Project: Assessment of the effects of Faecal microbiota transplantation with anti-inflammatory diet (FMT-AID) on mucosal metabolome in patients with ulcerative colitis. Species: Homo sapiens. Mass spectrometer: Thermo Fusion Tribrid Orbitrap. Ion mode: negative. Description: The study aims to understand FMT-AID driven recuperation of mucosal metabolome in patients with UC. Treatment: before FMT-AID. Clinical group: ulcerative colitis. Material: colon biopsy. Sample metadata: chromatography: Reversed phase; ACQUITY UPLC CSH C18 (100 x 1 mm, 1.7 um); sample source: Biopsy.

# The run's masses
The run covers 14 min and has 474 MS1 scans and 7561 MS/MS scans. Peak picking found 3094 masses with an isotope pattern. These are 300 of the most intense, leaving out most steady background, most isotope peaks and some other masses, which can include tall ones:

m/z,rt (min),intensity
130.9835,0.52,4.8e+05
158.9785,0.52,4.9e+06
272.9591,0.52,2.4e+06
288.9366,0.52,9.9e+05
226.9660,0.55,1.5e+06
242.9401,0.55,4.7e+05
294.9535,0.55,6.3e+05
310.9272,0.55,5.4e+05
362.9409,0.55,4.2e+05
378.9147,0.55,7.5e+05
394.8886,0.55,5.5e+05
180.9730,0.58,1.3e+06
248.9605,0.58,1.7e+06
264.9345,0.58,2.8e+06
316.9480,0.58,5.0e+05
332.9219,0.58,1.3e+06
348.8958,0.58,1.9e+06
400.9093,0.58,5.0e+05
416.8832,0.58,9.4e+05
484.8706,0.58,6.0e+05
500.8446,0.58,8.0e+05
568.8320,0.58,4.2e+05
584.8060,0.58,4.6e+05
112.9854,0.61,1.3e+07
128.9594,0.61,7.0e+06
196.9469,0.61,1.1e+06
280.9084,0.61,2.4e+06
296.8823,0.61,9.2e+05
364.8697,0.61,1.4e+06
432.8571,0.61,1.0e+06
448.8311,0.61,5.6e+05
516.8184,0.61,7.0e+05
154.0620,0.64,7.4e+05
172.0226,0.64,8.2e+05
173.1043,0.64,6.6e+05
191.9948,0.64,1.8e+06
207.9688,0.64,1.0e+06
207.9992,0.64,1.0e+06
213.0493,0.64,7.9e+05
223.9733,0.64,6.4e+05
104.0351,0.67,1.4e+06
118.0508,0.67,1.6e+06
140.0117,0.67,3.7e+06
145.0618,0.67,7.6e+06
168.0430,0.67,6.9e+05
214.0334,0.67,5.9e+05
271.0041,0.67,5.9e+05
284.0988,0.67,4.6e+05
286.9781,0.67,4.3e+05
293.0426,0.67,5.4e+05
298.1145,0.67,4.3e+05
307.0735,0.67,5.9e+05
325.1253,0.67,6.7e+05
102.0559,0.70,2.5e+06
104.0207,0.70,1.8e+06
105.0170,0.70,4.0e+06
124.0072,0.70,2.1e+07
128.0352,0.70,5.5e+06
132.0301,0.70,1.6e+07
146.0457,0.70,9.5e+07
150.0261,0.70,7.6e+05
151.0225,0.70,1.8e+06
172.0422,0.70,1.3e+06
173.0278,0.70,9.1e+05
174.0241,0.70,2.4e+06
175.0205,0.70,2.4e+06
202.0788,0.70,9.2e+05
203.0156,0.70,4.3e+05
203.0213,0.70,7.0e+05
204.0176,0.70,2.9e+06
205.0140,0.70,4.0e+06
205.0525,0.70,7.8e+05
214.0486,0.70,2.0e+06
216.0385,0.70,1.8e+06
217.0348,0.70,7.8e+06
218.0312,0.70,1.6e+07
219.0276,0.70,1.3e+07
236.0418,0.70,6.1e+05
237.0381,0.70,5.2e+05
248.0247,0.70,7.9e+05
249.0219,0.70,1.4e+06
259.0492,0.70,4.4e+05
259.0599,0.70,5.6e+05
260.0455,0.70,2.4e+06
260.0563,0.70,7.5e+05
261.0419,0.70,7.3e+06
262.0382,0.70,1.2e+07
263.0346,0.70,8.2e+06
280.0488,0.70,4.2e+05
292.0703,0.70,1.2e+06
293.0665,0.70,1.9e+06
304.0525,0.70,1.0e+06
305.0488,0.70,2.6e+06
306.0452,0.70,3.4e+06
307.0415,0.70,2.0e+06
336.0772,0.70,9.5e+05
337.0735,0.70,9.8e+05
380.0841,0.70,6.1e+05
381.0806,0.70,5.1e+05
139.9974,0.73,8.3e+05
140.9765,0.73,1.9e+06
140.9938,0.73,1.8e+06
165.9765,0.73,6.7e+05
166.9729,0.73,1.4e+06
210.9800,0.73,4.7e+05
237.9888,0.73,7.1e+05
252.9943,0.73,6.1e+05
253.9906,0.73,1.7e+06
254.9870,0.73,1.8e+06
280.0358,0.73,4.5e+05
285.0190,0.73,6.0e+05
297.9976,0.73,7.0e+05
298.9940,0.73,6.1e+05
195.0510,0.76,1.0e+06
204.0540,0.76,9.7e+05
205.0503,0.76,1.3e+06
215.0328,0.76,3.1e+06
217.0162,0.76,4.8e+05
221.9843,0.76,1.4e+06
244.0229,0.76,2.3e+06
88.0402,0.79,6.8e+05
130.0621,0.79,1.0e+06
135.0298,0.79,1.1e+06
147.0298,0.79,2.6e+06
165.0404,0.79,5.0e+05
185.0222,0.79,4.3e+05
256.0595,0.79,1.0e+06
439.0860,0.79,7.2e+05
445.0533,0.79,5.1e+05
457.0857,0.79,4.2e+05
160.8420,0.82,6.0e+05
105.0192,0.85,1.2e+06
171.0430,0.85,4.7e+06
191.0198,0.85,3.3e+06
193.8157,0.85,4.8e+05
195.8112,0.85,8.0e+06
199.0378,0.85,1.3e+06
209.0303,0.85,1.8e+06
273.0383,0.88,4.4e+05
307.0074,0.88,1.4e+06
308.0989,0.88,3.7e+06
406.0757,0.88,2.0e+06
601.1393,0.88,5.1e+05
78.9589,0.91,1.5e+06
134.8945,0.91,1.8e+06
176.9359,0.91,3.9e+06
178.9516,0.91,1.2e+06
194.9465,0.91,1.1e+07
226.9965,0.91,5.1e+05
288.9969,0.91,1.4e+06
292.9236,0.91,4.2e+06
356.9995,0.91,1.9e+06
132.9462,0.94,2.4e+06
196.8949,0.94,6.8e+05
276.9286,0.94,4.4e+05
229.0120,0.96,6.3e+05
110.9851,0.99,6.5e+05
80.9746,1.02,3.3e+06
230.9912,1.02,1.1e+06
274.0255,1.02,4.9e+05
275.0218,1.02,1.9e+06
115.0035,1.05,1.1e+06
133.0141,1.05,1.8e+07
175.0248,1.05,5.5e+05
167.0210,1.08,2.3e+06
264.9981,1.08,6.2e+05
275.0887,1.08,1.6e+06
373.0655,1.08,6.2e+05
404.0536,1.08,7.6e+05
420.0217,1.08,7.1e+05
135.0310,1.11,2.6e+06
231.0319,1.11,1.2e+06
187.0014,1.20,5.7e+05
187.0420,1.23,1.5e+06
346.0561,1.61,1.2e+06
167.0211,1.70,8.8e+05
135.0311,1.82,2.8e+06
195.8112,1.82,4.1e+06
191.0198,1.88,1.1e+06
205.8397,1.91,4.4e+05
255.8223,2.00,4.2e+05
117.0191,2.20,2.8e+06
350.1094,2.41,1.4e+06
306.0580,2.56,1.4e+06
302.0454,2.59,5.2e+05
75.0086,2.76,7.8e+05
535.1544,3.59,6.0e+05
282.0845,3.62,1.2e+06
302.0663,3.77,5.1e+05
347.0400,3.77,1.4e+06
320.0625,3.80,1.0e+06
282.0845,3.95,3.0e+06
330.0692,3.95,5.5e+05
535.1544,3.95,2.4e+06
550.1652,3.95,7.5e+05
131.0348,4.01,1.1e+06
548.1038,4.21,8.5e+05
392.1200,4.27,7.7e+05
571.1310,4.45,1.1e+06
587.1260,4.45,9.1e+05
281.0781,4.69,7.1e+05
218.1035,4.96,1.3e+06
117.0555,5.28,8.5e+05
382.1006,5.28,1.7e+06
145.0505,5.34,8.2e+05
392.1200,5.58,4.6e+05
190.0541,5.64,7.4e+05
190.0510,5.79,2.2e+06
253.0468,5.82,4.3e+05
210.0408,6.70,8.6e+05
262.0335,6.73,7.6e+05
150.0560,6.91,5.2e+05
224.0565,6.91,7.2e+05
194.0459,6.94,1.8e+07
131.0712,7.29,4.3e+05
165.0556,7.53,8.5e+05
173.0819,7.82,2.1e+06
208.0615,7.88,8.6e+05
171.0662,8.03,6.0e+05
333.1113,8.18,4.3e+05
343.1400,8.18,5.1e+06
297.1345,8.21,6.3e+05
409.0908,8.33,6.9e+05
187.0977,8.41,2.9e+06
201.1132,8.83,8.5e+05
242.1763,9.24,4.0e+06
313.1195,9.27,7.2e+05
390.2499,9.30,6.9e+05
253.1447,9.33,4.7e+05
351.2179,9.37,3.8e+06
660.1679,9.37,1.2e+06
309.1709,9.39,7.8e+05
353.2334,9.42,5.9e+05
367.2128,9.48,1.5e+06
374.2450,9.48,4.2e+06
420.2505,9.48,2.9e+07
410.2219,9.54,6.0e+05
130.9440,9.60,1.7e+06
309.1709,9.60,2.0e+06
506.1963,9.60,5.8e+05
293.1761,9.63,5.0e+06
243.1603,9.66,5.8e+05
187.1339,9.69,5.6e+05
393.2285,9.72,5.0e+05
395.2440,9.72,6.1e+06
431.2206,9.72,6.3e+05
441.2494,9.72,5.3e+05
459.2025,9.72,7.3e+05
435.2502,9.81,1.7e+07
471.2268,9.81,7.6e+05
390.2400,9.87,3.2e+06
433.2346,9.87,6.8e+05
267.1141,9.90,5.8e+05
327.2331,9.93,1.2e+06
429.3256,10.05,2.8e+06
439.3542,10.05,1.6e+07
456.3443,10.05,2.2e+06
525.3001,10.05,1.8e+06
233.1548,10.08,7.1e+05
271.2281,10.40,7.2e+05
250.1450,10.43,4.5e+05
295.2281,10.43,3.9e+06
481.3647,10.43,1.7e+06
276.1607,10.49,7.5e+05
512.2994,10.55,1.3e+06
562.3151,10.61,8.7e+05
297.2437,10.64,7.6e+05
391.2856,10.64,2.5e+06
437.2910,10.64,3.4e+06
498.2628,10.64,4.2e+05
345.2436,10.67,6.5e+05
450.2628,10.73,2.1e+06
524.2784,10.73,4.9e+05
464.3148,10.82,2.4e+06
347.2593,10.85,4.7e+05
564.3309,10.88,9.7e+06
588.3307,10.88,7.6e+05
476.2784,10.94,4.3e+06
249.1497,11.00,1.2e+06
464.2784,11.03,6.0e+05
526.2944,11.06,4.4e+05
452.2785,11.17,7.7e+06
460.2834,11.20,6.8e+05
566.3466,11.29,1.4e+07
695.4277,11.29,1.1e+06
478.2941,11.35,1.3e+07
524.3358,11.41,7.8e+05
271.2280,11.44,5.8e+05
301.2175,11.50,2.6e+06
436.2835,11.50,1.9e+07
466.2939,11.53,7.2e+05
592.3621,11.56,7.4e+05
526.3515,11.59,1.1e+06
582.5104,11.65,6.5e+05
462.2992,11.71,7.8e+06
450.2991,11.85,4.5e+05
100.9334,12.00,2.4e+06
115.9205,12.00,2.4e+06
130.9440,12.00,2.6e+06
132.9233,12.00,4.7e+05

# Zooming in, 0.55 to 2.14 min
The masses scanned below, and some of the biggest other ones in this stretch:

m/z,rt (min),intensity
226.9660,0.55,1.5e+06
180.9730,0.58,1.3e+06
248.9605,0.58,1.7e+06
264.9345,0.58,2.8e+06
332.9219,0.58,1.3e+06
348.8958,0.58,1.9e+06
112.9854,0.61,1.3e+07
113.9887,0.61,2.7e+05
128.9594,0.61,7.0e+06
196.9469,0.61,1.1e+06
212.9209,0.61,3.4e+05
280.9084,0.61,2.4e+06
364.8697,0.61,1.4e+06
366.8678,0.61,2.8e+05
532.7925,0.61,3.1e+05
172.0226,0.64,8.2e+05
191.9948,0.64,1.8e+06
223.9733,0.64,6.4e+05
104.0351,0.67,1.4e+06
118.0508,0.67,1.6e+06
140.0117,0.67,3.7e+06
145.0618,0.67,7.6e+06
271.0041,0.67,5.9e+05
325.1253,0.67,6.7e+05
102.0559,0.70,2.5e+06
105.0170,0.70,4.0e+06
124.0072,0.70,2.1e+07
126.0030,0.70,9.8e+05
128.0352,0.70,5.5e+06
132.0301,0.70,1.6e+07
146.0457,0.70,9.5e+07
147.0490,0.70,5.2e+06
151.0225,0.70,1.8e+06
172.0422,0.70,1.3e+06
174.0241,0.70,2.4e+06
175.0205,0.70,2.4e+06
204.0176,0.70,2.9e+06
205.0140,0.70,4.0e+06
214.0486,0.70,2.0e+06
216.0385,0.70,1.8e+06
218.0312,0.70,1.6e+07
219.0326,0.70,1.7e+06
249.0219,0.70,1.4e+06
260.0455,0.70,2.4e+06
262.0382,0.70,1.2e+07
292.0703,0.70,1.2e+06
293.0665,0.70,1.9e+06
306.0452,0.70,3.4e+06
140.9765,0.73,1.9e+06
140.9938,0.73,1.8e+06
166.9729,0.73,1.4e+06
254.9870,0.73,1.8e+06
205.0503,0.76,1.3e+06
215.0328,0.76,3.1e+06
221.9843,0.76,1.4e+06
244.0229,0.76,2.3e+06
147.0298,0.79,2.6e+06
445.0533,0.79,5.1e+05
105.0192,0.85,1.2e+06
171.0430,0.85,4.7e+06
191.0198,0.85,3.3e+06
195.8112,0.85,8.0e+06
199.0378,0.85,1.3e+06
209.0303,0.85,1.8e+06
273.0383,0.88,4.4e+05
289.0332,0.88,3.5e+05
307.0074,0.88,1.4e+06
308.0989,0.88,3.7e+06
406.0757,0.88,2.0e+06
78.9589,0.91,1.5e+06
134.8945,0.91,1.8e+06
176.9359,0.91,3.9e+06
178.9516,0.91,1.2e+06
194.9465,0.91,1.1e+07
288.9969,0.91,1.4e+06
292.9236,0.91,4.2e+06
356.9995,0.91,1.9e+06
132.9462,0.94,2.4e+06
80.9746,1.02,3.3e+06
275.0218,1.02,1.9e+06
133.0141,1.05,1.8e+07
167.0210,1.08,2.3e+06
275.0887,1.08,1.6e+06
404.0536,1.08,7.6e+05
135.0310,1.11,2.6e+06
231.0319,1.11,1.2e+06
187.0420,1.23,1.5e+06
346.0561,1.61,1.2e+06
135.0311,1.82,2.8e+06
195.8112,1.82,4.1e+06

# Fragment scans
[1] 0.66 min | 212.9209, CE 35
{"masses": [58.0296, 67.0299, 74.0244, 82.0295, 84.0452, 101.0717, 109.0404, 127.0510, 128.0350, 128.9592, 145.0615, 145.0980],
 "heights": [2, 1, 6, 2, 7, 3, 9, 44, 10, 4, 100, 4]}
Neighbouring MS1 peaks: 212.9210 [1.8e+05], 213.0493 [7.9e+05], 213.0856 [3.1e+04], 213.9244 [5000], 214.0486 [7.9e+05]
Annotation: No confident match or formula. The spectrum may be mixed.

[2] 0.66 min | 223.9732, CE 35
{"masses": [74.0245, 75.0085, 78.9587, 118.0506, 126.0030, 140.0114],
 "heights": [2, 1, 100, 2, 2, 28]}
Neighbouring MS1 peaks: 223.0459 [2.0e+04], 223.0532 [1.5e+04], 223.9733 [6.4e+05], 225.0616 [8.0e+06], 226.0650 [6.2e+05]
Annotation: Likely inorganic or metal-containing ion. This scan alone may not settle the call.

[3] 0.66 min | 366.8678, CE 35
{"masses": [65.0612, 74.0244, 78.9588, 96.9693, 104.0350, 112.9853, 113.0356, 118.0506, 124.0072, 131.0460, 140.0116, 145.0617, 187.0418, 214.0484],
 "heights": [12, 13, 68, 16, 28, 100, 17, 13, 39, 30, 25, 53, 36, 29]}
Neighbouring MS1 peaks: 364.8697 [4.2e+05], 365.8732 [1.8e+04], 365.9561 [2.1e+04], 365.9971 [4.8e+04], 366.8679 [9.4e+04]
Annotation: No confident match or formula.

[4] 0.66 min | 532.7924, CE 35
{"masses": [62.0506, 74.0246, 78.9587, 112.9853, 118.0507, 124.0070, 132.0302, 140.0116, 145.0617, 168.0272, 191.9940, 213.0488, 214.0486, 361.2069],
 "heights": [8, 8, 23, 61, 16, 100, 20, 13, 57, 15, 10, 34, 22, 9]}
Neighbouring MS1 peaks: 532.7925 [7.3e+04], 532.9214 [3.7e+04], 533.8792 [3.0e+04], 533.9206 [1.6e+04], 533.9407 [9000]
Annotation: Likely inorganic or metal-containing ion. This scan alone may not settle the call.

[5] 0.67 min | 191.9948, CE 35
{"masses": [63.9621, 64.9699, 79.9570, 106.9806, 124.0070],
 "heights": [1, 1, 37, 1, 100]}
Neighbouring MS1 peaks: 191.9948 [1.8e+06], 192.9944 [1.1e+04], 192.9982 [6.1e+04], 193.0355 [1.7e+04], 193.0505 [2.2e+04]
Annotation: Likely Taurine, NCCS(=O)(=O)O (C2H7NO3S, [M-H+HCOONa]-). This ion alone may not settle the call.
Annotated peaks:
- 124.0070 = C2H6NO3S- taurine

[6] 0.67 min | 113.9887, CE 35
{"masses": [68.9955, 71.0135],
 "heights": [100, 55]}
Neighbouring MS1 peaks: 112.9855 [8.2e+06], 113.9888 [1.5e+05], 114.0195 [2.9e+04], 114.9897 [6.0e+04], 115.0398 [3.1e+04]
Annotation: Tentatively Trifluoroacetic acid, O=C(O)C(F)(F)F (C2HF3O2, [M-H]-). What was isolated is the M+1 isotope of that ion.

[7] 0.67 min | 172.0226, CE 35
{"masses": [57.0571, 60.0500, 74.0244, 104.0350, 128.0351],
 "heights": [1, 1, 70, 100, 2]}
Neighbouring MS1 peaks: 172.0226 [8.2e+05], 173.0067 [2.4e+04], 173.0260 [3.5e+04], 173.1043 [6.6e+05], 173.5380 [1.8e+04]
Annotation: Likely SERINE, NC(CO)C(=O)O (C3H7NO3, [M-H+HCOONa]-). This ion alone may not settle the call.
Annotated peaks:
- 104.0350 = C3H6NO3- (CHNaO2 lost)
- 74.0244 = C2H4NO2- glycinate

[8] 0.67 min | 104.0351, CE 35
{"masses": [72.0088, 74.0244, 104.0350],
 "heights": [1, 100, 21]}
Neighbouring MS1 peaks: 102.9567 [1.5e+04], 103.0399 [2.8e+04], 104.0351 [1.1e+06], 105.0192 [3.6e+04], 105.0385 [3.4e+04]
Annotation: Best structure, with high confidence: SERINE, NC(CO)C(=O)O (C3H7NO3, [M-H]-).
Annotated peaks:
- 104.0350 = precursor
- 74.0244 = C2H4NO2- glycinate
Structure candidates for C3H7NO3 [M-H]-, most likely first:
- SERINE, NC(CO)C(=O)O (91%)
- not listed (9%)

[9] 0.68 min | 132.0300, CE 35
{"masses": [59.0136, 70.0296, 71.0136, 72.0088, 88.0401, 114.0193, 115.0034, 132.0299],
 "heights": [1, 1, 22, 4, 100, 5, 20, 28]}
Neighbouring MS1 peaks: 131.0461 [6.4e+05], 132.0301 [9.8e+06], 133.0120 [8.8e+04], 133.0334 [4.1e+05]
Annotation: Ion formula C4H6NO4-; adduct and structure open. Likely class: Carboxylic acids and derivatives.
Annotated peaks:
- 132.0299 = precursor
- 115.0034 = C4H3O4- (NH3 lost)
- 114.0193 = C4H4NO3- (H2O lost)
- 88.0401 = C3H6NO2- (CO2 lost)
- 71.0136 = C3H3O2- (CH3NO2 lost)

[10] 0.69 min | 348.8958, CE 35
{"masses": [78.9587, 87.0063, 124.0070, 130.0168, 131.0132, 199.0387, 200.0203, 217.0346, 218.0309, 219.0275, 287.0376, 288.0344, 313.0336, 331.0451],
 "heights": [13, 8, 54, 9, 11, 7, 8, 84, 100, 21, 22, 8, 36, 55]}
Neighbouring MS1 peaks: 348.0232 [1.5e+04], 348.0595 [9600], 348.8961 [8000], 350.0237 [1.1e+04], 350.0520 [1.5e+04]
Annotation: Likely salt cluster ion: C5H3O8F3NaK2-. This scan alone may not settle the call. The spectrum may be mixed.

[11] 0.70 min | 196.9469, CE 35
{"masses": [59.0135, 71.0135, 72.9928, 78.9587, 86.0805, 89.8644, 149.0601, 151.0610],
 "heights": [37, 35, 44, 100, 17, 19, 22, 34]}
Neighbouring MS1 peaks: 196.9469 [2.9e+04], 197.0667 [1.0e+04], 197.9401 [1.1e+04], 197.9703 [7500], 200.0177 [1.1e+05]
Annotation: Likely salt cluster ion: C3H3O6NaK-. This scan alone may not settle the call.

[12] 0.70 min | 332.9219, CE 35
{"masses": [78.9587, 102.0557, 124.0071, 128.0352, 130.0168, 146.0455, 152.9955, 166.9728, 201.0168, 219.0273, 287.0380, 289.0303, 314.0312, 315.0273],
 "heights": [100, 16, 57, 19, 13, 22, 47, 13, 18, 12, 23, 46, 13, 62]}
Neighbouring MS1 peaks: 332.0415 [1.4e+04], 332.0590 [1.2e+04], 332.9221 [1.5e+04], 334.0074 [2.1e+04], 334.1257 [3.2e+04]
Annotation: Unassigned. The spectrum may be mixed.

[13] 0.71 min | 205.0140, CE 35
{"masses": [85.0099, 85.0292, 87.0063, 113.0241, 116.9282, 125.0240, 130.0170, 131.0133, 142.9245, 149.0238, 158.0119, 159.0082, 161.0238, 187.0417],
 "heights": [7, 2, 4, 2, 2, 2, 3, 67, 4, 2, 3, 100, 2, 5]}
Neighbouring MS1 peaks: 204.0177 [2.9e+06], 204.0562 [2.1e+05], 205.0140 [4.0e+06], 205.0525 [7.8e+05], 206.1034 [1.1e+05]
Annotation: Likely inorganic or metal-containing ion. This scan alone may not settle the call.

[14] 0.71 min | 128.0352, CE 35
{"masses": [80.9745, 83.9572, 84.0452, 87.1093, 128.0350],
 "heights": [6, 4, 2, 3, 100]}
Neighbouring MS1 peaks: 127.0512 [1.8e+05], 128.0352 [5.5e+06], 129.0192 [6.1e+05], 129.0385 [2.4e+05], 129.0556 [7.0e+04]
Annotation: Ion formula C5H6NO3-; adduct and structure open. This scan alone may not settle the call.

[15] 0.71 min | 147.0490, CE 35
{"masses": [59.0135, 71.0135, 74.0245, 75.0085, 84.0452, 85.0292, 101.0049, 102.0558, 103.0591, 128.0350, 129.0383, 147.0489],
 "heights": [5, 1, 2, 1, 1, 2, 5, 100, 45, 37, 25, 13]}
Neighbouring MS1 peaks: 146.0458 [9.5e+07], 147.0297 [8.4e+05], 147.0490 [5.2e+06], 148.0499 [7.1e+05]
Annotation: Likely glutamic acid, NC(CCC(=O)O)C(=O)O (C5H9NO4, [M-H]-). What was isolated is the M+1 isotope of that ion.

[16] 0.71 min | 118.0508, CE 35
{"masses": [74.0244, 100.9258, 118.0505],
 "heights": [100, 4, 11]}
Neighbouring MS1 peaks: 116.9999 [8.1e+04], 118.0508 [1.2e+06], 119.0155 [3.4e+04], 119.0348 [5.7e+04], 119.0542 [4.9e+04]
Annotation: Likely threonine, CC(O)C(N)C(=O)O (C4H9NO3, [M-H]-). Likely class: Carboxylic acids and derivatives.
Annotated peaks:
- 118.0505 = precursor
- 74.0244 = C2H4NO2- glycinate
Structure candidates for C4H9NO3 [M-H]-, most likely first:
- threonine, CC(O)C(N)C(=O)O (89%)
- not listed (11%)

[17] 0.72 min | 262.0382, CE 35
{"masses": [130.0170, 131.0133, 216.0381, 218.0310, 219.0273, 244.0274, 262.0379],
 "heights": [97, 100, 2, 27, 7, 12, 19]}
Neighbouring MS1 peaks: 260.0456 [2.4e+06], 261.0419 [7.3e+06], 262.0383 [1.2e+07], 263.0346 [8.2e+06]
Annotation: Likely metal adduct ion.

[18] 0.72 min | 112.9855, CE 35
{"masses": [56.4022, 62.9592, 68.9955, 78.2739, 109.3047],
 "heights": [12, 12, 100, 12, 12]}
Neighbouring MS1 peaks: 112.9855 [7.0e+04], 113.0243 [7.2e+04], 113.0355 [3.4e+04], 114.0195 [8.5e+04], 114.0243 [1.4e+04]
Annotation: Likely Trifluoroacetic acid, O=C(O)C(F)(F)F (C2HF3O2, [M-H]-). This scan alone may not settle the call. The spectrum may be mixed.
Annotated peaks:
- 68.9955 = CF3- (CO2 lost)
Structure candidates for C2HF3O2 [M-H]-, most likely first:
- Trifluoroacetic acid, O=C(O)C(F)(F)F (76%)
- not listed (24%)

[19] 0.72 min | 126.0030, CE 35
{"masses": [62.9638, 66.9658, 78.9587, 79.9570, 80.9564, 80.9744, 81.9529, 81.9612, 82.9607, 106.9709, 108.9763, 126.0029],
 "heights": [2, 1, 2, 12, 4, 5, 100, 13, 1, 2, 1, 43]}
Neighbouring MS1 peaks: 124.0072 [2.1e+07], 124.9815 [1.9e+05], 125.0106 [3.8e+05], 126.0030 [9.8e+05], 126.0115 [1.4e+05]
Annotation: Likely inorganic or metal-containing ion.

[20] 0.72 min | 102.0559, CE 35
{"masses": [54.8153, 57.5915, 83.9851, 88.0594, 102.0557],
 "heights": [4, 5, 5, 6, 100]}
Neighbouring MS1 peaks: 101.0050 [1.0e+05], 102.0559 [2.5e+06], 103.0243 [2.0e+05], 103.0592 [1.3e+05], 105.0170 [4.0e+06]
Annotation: Ion formula C4H8NO2-; adduct and structure open. Possibly formed in the source.

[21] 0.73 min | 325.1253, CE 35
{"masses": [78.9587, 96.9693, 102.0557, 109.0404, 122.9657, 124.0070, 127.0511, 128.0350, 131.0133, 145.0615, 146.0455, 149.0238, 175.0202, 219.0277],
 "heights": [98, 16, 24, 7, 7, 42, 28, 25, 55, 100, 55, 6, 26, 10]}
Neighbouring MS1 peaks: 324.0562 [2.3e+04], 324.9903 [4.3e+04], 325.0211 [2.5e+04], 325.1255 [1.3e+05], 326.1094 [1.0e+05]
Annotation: Neutral losses: C6H12O6 to 145.0615.

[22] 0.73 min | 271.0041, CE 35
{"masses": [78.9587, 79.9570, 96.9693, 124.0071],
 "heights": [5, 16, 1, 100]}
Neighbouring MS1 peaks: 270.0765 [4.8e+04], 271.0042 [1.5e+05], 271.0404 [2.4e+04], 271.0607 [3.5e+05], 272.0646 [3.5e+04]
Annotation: Tentative composition C4H12N2NaO6S2-. This ion alone may not settle the call. The spectrum may be mixed.
Annotated peaks:
- 124.0071 = C2H6NO3S-

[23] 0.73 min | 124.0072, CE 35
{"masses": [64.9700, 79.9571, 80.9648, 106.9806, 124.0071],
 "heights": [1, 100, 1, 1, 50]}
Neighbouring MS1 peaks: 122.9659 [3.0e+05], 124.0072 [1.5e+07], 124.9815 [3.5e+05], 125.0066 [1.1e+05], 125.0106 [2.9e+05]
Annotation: Tentatively Taurine, NCCS(=O)(=O)O (C2H7NO3S, [M-H]-).
Structure candidates for C2H7NO3S [M-H]-, most likely first:
- Taurine, NCCS(=O)(=O)O (56%)
- not listed (44%)

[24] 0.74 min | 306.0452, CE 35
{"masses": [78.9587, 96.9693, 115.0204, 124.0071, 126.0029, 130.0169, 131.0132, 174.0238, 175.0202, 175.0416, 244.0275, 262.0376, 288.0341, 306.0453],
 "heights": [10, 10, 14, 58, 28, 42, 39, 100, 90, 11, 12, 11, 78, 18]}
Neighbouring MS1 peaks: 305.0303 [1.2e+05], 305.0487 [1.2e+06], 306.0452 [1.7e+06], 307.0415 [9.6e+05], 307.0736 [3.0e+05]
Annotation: Neutral losses: H2O to 288.0341.

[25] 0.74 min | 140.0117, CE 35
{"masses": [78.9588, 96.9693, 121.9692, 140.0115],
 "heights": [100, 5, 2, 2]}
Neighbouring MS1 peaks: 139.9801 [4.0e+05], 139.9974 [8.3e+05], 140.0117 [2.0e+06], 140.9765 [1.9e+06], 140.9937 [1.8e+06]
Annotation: Appears at about the same time as scan 8, and together they fit one molecule, C3H7NO3, as [M-H]- there and [M+Cl]- here. From this scan alone: Likely Ethanolamine phosphate, NCCOP(=O)(O)O (C2H8NO4P, [M-H]-).
Annotated peaks:
- 140.0115 = precursor
- 96.9693 = H2O4P- dihydrogen phosphate
- 78.9588 = O3P- metaphosphate
Structure candidates for C2H8NO4P [M-H]-, most likely first:
- Ethanolamine phosphate, NCCOP(=O)(O)O (85%)
- not listed (15%)

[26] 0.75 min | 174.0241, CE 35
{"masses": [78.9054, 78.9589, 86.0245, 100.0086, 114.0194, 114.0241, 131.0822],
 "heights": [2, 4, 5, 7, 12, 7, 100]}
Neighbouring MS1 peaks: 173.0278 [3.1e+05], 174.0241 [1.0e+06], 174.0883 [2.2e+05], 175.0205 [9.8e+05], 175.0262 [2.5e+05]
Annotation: Unassigned.

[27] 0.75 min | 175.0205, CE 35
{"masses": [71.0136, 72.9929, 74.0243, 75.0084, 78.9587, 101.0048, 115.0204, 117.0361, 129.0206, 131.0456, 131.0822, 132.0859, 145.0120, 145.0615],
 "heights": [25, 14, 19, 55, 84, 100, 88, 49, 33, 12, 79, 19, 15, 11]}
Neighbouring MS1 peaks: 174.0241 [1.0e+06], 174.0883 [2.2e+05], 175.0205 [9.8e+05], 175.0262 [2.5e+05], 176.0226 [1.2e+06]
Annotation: Not annotated.

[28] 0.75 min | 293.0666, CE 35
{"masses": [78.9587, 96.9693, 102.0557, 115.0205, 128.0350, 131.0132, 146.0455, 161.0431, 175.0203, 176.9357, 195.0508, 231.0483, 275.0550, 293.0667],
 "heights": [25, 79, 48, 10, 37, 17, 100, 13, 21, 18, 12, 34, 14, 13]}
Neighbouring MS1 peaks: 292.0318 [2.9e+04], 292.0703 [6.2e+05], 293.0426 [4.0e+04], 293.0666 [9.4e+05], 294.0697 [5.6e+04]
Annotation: Neutral losses: H2O to 275.0550, C6H10O5 to 131.0132. Candidate ion formulas, none certain: C6H19N2O7P2- 0.13.

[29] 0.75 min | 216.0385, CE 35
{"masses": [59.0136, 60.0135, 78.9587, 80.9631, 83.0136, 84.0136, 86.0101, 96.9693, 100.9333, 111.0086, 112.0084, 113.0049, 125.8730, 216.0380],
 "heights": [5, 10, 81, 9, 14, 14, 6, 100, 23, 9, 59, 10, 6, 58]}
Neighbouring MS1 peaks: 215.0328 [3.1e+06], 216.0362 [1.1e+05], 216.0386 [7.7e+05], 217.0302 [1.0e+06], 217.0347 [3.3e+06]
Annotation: No annotation.

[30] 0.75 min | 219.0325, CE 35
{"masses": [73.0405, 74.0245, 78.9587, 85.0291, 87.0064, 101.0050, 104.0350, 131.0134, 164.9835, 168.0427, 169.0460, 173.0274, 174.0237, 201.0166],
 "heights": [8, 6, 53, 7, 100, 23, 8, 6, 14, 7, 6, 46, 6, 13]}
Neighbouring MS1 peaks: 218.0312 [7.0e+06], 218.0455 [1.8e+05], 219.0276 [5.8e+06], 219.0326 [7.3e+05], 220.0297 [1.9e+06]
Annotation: Neutral losses: CH2O2 to 173.0274. The spectrum may be mixed.

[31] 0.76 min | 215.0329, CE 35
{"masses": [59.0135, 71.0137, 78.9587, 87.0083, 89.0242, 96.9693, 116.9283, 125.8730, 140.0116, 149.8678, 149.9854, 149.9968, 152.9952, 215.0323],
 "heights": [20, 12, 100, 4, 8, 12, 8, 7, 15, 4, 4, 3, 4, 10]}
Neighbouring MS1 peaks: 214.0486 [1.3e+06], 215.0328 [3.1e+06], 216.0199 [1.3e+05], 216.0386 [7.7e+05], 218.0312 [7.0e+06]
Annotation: Unknown.

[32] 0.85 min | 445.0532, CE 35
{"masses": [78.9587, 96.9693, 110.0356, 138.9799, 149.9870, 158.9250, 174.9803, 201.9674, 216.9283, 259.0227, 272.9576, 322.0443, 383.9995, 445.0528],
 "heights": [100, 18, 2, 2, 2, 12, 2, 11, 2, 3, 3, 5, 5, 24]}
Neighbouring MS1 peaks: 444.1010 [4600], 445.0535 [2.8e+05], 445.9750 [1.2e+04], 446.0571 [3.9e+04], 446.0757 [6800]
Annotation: Neutral formula C11H20N4O11P2 ([M-H]-); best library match Cdp-ethanolamine, SMILES C1(O)C(O)C(COP(=O)(O)OP(=O)(O)OCCN)OC1n1ccc(N)nc1=O.
Annotated peaks:
- 445.0528 = precursor
- 383.9995 = C9H12N3O10P2- from *P(=O)(O)OP(=O)(O)OCC1OC(n2ccc(N)nc2=O)C(O)C1O
- 322.0443 = C9H13N3O8P- from *OP(=O)(O)OCC1OC(n2ccc(N)nc2=O)C(O)C1O
- 201.9674 = C2H6NO6P2-
- 138.9799 = C2H4O5P-
- 110.0356 = C4H4N3O- from *n1ccc(N)nc1=O
- 96.9693 = H2O4P- dihydrogen phosphate
- 78.9587 = O3P- metaphosphate

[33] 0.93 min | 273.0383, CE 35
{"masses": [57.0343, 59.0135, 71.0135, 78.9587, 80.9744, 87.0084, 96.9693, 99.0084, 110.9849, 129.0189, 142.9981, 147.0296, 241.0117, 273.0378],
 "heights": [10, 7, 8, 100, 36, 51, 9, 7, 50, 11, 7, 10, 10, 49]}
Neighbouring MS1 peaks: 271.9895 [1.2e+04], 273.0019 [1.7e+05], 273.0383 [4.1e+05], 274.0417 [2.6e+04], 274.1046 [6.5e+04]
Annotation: C7H14O9P-; most likely C7H15O9P as [M-H]-. No structure assigned.
Annotated peaks:
- 273.0378 = precursor
- 241.0117 = C6H10O8P- (CH4O lost)
- 147.0296 = C5H7O5-
- 142.9981 = C5H3O5-
- 129.0189 = C5H5O4-
- 110.9849 = CH4O4P-
- 99.0084 = C4H3O3-
- 96.9693 = H2O4P-
- 87.0084 = C3H3O3-
- 80.9744 = H2O3P-
- 78.9587 = O3P-
- 71.0135 = C3H3O2-
- 59.0135 = C2H3O2-
- 57.0343 = C3H5O-
Structure candidates for C7H15O9P [M-H]-, most likely first:
- COP(=O)(O)OC1C(O)C(O)C(O)C(O)C1O (41%)
- COP(=O)(O)OCC1OC(O)C(O)C(O)C1O (12%)
- COP(=O)(O)OC1OC(CO)C(O)C(O)C1O (7%)
- COC1OC(COP(=O)(O)O)C(O)C(O)C1O (4%)
- not listed (36%)

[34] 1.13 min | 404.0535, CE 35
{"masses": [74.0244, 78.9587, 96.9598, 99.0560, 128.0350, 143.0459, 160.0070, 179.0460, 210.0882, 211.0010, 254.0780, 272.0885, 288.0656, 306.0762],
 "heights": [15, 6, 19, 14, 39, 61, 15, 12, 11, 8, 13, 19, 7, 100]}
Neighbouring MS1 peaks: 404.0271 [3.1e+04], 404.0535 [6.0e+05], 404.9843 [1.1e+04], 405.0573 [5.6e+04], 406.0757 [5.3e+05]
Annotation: Ion C12H16N5O7P2-; neutral C12H17N5O7P2, RDBE 8; structure open.
Annotated peaks:
- 306.0762 = C12H13N5O3P- (H3PO4 lost)
- 210.0882 = C9H12N3O3-
- 179.0460 = C8H7N2O3-
- 143.0459 = C5H7N2O3-
- 128.0350 = C5H6NO3-
- 99.0560 = C4H7N2O-
- 78.9587 = O3P-
- 74.0244 = C2H4NO2-

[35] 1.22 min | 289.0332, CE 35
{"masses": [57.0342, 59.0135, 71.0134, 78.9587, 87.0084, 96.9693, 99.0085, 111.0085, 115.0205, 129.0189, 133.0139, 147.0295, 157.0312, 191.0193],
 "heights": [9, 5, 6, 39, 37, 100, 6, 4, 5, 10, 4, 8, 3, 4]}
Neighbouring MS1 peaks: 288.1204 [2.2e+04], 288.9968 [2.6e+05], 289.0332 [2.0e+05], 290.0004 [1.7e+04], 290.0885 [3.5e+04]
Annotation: Ion formula C7H14O10P-; adduct and structure open.
Annotated peaks:
- 191.0193 = C6H7O7-
- 147.0295 = C5H7O5-
- 133.0139 = C4H5O5-
- 129.0189 = C5H5O4-
- 111.0085 = C5H3O3-
- 99.0085 = C4H3O3-
- 96.9693 = H2O4P-
- 87.0084 = C3H3O3-
- 78.9587 = O3P-
- 71.0134 = C3H3O2-
- 59.0135 = C2H3O2-
- 57.0342 = C3H5O-

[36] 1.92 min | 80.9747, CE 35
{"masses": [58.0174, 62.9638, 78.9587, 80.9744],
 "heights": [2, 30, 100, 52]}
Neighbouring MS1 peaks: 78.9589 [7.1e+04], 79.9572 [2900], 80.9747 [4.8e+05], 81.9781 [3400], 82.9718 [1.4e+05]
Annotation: Ion formula H2O3P-; adduct and structure open. Possibly formed in the source.

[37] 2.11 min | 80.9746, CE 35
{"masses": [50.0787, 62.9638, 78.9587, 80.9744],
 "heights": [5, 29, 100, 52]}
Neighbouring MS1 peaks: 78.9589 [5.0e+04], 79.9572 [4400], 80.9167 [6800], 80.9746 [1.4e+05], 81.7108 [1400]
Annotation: Ion formula H2O3P-; adduct and structure open. Possibly formed in the source.

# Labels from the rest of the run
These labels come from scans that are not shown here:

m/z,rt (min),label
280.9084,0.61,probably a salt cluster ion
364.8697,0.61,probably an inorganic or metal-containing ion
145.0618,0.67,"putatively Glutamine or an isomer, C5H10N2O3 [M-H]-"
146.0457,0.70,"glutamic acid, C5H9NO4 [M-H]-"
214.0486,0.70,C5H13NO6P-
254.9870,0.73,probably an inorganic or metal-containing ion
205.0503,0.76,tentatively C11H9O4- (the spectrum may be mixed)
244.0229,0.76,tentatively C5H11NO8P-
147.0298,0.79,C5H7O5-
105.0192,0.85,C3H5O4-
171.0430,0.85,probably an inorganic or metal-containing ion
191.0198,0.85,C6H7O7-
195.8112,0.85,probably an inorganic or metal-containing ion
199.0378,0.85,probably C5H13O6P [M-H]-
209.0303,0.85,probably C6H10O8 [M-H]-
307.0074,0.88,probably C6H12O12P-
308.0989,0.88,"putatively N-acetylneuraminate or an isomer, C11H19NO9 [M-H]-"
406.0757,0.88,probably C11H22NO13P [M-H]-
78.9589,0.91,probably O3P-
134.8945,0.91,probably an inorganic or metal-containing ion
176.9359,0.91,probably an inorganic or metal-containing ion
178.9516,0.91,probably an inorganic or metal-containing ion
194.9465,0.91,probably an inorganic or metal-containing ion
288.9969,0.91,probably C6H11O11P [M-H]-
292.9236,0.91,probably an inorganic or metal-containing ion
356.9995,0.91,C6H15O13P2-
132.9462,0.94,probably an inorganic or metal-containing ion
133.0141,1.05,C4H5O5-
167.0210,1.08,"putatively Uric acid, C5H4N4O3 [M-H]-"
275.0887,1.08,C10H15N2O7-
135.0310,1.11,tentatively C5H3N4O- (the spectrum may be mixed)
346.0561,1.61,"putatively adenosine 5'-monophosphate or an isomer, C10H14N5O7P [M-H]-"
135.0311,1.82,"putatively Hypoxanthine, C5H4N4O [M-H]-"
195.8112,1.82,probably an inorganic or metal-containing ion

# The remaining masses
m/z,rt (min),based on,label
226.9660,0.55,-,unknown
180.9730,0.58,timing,"probably [M-H+HCOONa]- of the molecule that gives 112.9854 (likely Trifluoroacetic acid), usually a lab contaminant"
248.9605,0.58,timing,"probably [2M+Na-2H]- of the molecule that gives 112.9854 (likely Trifluoroacetic acid), usually a lab contaminant"
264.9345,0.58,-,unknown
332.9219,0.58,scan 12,unknown
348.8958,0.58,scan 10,probably a salt cluster ion
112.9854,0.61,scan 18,"likely Trifluoroacetic acid, C2HF3O2 [M-H]- (the spectrum may be mixed), usually a lab contaminant"
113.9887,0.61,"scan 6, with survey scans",probably an isotope peak of 112.9854
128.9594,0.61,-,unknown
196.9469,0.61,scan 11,probably a salt cluster ion
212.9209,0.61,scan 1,unknown
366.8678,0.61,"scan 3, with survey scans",probably an isotope peak of 364.8697
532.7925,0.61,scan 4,probably an inorganic or metal-containing ion
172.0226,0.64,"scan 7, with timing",probably [M-H+HCOONa]- of the molecule that gives 104.0351 (SERINE)
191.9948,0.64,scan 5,"likely Taurine, C2H7NO3S [M-H+HCOONa]-"
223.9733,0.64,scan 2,probably an inorganic or metal-containing ion
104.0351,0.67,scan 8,"SERINE, C3H7NO3 [M-H]-"
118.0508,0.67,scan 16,"likely threonine, C4H9NO3 [M-H]-"
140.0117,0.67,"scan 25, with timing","likely Ethanolamine phosphate, C2H8NO4P [M-H]-, though it may just be [M+Cl]- of the molecule that gives 104.0351 (SERINE)"
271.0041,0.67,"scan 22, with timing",probably [2M+Na-2H]- of the molecule that gives 124.0072 (tentatively Taurine)
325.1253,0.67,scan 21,unknown
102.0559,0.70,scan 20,probably C4H8NO2-
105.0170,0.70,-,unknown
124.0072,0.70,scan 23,"tentatively Taurine, C2H7NO3S [M-H]-"
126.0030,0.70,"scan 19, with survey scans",probably an isotope peak of 124.0072
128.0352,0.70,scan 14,probably C5H6NO3-
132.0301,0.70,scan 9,C4H6NO4-
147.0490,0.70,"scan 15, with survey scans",probably an isotope peak of 146.0457
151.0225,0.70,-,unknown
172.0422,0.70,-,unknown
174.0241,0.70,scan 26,unknown
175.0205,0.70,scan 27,unknown
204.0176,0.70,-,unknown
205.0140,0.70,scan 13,probably an inorganic or metal-containing ion
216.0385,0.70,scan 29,unknown
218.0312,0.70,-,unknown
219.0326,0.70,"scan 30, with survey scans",probably an isotope peak of 217.0348
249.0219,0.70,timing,probably [2M-H]- of the molecule that gives 124.0072 (tentatively Taurine)
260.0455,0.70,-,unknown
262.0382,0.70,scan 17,probably a metal adduct ion
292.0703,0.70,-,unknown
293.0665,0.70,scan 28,unknown
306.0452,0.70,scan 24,unknown
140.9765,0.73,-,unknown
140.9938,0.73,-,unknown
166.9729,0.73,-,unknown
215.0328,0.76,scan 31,unknown
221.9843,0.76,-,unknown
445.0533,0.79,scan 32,"putatively Cdp-ethanolamine, C11H20N4O11P2 [M-H]-"
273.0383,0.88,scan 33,probably C7H15O9P [M-H]-
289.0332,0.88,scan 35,C7H14O10P-
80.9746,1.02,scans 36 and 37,probably H2O3P-
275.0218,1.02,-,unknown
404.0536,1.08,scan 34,C12H16N5O7P2-
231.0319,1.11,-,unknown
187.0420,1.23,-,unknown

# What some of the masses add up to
- At 0.61 min, 3 masses probably come from one molecule, likely Trifluoroacetic acid (C2HF3O2), usually a lab contaminant: 112.9854 [M-H]-, 180.9730 [M-H+HCOONa]- and 248.9605 [2M+Na-2H]-.
- At 0.67 min, 2 masses probably come from one molecule, SERINE (C3H7NO3): 104.0351 [M-H]- and 172.0226 [M-H+HCOONa]-.
- At 0.70 min, 3 masses probably come from one molecule, tentatively Taurine (C2H7NO3S): 124.0072 [M-H]-, 249.0219 [2M-H]- and 271.0041 [2M+Na-2H]-.